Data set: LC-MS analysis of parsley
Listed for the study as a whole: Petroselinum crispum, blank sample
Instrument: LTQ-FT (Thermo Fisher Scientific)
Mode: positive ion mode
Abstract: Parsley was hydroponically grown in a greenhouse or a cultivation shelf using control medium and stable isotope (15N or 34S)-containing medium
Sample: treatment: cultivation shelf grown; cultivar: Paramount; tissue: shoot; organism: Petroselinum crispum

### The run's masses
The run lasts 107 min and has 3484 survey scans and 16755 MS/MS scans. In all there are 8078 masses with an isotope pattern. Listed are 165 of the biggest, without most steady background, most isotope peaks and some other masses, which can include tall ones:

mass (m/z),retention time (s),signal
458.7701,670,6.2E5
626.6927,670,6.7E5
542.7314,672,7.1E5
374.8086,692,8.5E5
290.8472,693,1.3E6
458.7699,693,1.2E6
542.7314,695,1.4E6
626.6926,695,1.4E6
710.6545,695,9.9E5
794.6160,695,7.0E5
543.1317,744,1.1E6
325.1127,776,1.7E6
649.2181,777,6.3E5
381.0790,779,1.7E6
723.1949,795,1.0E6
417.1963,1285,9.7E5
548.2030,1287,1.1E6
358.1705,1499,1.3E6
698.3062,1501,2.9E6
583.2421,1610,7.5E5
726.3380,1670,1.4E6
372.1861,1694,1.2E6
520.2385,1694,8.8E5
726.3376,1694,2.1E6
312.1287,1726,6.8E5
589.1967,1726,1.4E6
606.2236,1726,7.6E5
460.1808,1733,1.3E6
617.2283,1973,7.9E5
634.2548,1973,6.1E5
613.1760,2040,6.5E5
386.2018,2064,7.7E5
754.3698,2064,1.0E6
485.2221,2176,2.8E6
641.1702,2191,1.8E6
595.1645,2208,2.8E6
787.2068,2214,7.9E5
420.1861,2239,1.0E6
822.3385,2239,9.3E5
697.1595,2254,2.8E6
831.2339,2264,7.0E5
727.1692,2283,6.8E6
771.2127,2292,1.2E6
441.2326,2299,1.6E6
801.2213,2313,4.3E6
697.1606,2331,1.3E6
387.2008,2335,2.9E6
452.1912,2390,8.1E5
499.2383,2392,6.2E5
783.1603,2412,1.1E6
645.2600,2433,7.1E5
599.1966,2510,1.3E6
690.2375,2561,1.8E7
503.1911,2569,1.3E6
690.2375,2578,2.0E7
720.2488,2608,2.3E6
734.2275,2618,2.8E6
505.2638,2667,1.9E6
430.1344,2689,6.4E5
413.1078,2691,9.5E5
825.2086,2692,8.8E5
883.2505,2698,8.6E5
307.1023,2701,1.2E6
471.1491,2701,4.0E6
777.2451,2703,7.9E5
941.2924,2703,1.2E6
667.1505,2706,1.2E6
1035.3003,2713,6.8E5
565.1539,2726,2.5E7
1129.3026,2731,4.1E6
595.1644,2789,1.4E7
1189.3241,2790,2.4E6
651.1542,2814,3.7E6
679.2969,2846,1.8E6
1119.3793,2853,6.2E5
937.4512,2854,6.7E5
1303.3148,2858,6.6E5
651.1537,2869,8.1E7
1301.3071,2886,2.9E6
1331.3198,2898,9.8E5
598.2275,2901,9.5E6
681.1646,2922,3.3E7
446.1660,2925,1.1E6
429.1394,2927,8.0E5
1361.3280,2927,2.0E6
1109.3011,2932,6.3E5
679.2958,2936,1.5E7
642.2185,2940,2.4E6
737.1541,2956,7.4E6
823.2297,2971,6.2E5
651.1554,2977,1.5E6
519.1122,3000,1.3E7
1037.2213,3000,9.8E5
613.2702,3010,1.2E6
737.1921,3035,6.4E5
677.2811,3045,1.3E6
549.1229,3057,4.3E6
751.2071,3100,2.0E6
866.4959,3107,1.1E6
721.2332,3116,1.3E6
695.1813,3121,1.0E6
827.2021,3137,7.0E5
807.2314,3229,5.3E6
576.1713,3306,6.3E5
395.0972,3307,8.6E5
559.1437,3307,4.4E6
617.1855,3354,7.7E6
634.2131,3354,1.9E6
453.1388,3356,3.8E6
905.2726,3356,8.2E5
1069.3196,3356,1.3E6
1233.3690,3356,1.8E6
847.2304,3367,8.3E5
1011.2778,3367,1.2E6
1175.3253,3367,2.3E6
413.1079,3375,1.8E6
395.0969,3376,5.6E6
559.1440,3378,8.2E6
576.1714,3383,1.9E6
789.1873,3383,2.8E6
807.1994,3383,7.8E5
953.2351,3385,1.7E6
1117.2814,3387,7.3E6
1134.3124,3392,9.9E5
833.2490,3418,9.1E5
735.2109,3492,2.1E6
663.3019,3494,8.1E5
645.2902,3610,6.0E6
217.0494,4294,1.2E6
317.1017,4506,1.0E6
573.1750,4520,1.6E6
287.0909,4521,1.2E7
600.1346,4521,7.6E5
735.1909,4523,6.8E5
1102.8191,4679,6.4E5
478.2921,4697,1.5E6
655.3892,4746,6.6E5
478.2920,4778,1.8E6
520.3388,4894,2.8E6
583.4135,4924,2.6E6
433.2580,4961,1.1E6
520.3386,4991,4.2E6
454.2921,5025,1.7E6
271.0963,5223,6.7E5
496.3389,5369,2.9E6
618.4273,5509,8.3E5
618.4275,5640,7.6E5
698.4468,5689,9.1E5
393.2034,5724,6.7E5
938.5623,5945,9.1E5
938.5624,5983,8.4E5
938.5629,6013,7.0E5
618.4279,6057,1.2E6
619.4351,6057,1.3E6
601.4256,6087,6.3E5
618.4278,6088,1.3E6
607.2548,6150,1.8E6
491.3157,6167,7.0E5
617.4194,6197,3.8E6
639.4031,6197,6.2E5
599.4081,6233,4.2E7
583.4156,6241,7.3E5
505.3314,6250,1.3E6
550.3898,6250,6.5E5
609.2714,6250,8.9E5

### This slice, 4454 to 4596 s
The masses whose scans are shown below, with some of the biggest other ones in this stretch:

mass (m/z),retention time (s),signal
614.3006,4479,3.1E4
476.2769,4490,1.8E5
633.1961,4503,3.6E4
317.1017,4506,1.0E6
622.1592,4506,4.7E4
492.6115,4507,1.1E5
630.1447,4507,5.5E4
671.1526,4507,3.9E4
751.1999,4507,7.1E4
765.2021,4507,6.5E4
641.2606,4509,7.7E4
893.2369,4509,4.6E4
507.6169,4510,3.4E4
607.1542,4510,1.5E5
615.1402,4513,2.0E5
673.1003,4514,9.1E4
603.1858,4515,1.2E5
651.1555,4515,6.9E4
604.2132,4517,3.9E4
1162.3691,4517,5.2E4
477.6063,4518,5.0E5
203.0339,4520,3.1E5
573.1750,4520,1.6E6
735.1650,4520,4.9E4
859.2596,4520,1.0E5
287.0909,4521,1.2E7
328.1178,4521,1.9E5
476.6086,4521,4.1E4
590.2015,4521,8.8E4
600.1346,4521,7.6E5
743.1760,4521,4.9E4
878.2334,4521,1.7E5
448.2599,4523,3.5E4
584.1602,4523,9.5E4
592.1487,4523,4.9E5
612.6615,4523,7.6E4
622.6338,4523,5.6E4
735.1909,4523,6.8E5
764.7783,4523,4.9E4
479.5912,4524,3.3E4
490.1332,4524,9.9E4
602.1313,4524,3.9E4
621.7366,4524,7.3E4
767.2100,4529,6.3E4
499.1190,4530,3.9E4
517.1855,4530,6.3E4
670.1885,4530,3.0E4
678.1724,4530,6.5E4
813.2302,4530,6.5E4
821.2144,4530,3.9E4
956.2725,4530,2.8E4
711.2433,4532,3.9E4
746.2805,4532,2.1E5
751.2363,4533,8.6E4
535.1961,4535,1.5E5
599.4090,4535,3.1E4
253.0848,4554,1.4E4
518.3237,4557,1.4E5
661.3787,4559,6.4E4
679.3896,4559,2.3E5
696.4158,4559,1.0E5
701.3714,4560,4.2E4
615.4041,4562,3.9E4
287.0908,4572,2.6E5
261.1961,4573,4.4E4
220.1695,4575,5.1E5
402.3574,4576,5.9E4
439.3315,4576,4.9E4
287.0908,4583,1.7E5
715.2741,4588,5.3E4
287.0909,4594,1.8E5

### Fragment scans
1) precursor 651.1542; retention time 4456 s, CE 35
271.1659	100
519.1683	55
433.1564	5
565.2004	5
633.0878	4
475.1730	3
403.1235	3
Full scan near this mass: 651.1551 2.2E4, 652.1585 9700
Composition C29H31O17+; not identified further. A better scan would help confirm this. Much of the strong signal is not assigned to this ion.

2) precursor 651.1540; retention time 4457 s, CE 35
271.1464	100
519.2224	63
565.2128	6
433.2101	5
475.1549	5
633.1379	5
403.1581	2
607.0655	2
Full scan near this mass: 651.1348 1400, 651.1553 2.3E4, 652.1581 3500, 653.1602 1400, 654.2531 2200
Composition C29H31O17+; not identified further. A better scan would help confirm this.

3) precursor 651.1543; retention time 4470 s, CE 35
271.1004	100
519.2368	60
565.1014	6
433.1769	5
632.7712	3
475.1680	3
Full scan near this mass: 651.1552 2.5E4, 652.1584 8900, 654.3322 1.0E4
Composition C29H31O17+; not identified further. A better scan would help confirm this.

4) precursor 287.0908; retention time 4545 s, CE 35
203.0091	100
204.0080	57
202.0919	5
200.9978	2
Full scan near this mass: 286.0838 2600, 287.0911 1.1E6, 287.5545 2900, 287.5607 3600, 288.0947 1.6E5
Ion formula probably C16H15O5+. A better scan would help confirm this. Much of the strong signal is not assigned to this ion.

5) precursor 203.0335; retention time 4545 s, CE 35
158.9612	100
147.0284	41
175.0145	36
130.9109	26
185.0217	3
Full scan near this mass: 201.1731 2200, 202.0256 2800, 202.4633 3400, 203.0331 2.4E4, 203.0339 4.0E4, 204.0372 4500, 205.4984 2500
Likely inorganic or metal-containing ion. A better scan would help confirm this.

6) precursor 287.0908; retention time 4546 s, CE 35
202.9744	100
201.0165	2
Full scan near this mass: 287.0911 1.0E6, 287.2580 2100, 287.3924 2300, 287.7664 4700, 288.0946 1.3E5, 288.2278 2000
Ion formula probably C16H15O5+. A better scan would help confirm this. Much of the strong signal is not assigned to this ion.

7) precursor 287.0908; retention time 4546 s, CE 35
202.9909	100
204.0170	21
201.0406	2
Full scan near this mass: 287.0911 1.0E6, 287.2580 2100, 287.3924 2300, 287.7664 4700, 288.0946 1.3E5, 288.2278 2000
Ion formula probably C16H15O5+. A better scan would help confirm this. Much of the strong signal is not assigned to this ion.

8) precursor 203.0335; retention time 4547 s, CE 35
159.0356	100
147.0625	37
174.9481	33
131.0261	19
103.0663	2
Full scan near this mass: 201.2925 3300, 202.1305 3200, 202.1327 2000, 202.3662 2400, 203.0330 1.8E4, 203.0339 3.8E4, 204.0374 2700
Ion formula probably C11H7O4+. Possibly formed in the source. Much of the strong signal is not assigned to this ion.

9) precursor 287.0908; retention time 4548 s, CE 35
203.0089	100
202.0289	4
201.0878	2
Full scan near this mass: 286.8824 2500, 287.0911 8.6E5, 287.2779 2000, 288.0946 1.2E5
Ion formula probably C16H15O5+. A better scan would help confirm this. Much of the strong signal is not assigned to this ion.

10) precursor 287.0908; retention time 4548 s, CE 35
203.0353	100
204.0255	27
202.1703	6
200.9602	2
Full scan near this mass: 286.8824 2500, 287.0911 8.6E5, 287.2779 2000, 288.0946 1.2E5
Ion formula probably C16H15O5+. A better scan would help confirm this.

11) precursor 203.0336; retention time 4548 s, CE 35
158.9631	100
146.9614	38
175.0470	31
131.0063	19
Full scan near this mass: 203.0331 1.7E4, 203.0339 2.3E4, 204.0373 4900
Likely inorganic or metal-containing ion.

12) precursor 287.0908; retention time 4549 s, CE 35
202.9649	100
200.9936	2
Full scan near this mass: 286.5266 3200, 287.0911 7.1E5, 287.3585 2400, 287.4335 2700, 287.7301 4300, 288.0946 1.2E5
Ion formula probably C16H15O5+. A better scan would help confirm this. Much of the strong signal is not assigned to this ion.

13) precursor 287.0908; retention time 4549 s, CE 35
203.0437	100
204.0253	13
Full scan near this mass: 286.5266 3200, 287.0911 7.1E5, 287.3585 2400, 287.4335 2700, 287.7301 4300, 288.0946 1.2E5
Ion formula probably C16H15O5+. A better scan would help confirm this. Much of the strong signal is not assigned to this ion.

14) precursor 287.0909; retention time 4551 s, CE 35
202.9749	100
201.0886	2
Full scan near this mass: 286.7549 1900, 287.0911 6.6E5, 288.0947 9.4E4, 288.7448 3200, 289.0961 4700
Ion formula probably C16H15O5+. A better scan would help confirm this. Much of the strong signal is not assigned to this ion.

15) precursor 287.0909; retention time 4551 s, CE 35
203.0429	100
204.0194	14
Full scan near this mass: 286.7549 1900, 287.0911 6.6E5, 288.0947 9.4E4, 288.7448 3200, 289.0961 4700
Ion formula probably C16H15O5+. A better scan would help confirm this. Much of the strong signal is not assigned to this ion.

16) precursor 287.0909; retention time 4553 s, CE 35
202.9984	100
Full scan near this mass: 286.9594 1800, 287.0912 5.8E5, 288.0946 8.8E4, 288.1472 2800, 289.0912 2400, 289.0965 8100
Ion formula probably C16H15O5+. A better scan would help confirm this.
Ranked candidates for C16H14O5 [M+H]+:
  Oxypeucedanin, CC1(C)OC1COc1c2ccoc2cc2oc(=O)ccc12, p=0.21
  Pabulenol, C=C(C)C(O)COc1c2ccoc2cc2oc(=O)ccc12, p=0.03
  none of these, p=0.76

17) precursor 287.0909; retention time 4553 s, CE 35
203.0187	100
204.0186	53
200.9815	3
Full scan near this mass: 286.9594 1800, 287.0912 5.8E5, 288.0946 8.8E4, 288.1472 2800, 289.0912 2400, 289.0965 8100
Ion formula probably C16H15O5+. A better scan would help confirm this. Much of the strong signal is not assigned to this ion.

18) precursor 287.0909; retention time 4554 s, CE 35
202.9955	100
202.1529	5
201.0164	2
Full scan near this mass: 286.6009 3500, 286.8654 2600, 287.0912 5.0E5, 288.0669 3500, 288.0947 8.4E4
Ion formula probably C16H15O5+. A better scan would help confirm this.

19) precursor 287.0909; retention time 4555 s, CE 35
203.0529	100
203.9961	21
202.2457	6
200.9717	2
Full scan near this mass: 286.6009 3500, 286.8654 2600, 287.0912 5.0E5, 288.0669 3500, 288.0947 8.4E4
Ion formula probably C16H15O5+. A better scan would help confirm this. Much of the strong signal is not assigned to this ion.

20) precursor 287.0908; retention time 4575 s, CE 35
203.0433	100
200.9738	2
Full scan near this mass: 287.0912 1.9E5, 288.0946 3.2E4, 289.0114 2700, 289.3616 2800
Ion formula probably C16H15O5+. A better scan would help confirm this. Much of the strong signal is not assigned to this ion.

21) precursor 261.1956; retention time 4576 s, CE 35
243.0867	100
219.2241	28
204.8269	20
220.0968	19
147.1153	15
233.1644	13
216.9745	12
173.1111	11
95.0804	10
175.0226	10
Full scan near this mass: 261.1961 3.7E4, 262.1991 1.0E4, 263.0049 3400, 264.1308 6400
Losses from the precursor: C2H4 to 233.1644.

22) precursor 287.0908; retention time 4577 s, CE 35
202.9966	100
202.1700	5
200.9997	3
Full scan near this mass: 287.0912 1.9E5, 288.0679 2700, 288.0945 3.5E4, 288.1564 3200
Ion formula probably C16H15O5+. A better scan would help confirm this.
Ranked candidates for C16H14O5 [M+H]+:
  Oxypeucedanin, CC1(C)OC1COc1c2ccoc2cc2oc(=O)ccc12, p=0.16
  none of these, p=0.84

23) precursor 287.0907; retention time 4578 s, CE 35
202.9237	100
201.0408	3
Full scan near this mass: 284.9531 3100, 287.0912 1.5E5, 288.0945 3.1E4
Ion formula probably C16H15O5+. A better scan would help confirm this. Much of the strong signal is not assigned to this ion.

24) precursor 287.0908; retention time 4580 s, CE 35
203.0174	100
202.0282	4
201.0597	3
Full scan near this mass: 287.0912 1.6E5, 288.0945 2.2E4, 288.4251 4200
Ion formula probably C16H15O5+. A better scan would help confirm this. Much of the strong signal is not assigned to this ion.

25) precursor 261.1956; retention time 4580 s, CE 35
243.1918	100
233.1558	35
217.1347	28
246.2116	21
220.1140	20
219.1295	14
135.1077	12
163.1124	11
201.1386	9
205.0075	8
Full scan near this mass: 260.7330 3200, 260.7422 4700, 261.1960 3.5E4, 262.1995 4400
No annotation.

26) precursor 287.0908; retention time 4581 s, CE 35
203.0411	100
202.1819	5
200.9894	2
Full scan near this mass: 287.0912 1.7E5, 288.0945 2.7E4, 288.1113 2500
Ion formula probably C16H15O5+. A better scan would help confirm this. Much of the strong signal is not assigned to this ion.

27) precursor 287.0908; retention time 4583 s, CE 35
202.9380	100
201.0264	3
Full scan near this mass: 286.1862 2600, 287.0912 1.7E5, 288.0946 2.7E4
Ion formula probably C16H15O5+. A better scan would help confirm this. Much of the strong signal is not assigned to this ion.

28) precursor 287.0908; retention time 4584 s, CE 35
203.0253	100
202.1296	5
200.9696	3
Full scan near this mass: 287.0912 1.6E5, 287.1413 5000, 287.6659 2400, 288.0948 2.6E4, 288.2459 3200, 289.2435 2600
Ion formula probably C16H15O5+. A better scan would help confirm this. Much of the strong signal is not assigned to this ion.

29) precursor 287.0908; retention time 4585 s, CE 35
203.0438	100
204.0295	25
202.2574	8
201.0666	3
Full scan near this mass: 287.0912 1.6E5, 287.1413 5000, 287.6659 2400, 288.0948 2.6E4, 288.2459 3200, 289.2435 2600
Ion formula probably C16H15O5+. A better scan would help confirm this. Much of the strong signal is not assigned to this ion.

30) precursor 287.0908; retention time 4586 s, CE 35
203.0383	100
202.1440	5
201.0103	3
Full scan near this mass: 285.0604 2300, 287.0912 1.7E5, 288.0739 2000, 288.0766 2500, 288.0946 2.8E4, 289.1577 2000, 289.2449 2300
Ion formula probably C16H15O5+. A better scan would help confirm this. Much of the strong signal is not assigned to this ion.

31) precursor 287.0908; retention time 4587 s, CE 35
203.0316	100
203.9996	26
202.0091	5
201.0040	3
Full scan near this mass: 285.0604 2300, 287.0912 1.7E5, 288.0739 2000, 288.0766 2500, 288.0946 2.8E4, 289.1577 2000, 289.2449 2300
Ion formula probably C16H15O5+. A better scan would help confirm this. Much of the strong signal is not assigned to this ion.

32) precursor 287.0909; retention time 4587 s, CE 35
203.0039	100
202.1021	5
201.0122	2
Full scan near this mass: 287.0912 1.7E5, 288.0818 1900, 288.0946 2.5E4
Ion formula probably C16H15O5+. A better scan would help confirm this. Much of the strong signal is not assigned to this ion.

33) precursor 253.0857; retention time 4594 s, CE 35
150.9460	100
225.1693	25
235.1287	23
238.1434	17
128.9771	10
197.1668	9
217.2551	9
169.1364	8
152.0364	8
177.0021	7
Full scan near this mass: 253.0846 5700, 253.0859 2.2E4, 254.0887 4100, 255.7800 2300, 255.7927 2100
Ion formula probably C16H13O3+. A better scan would help confirm this. Much of the strong signal is not assigned to this ion.

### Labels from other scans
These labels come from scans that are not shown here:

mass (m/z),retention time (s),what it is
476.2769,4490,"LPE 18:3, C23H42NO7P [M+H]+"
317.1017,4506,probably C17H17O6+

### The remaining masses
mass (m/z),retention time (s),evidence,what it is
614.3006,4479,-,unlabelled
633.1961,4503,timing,probably [2M+H]+ of the molecule that gives 317.1017 (C17H16O6)
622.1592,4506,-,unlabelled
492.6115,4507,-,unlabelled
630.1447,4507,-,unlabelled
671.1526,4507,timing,probably [2M+K]+ of the molecule that gives 317.1017 (C17H16O6)
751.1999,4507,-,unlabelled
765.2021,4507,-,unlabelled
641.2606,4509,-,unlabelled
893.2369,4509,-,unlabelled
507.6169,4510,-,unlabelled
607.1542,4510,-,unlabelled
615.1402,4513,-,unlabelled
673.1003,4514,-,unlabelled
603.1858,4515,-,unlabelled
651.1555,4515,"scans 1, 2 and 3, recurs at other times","probably C29H31O17+ (the spectrum may be mixed) (perhaps background, or a peak's tail)"
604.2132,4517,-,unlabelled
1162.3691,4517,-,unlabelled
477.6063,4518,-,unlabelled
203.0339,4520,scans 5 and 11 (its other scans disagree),probably an inorganic or metal-containing ion
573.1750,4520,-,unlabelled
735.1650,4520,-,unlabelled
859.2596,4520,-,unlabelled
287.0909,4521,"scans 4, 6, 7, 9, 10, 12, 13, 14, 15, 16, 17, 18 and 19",tentatively C16H15O5+ (the spectrum may be mixed)
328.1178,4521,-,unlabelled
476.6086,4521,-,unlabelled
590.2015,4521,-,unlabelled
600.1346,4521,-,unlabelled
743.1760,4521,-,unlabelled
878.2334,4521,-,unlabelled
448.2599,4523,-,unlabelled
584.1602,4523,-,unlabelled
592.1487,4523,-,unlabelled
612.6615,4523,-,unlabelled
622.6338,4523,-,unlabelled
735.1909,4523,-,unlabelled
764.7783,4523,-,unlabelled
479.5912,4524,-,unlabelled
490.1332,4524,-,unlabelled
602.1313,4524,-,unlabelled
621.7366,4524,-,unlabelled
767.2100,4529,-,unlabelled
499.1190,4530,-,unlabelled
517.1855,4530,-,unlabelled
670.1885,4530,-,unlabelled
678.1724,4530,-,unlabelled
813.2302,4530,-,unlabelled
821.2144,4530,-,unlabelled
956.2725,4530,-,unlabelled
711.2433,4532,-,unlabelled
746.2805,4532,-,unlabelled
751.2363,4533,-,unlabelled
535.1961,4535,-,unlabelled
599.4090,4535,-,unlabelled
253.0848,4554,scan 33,tentatively C16H13O3+ (the spectrum may be mixed)
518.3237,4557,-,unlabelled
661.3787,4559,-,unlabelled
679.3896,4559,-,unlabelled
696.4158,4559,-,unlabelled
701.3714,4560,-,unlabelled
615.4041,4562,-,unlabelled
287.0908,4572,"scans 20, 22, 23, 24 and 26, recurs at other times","tentatively C16H15O5+ (the spectrum may be mixed) (perhaps background, or a peak's tail)"
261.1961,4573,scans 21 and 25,unlabelled
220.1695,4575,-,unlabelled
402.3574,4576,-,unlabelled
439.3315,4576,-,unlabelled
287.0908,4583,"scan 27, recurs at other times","tentatively C16H15O5+ (the spectrum may be mixed) (perhaps background, or a peak's tail)"
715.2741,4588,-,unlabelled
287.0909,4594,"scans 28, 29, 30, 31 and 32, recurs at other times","tentatively C16H15O5+ (the spectrum may be mixed) (perhaps background, or a peak's tail)"

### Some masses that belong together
- At 4506 s, 3 masses probably come from one molecule, C17H16O6: 317.1017 [M+H]+, 633.1961 [2M+H]+ and 671.1526 [2M+K]+.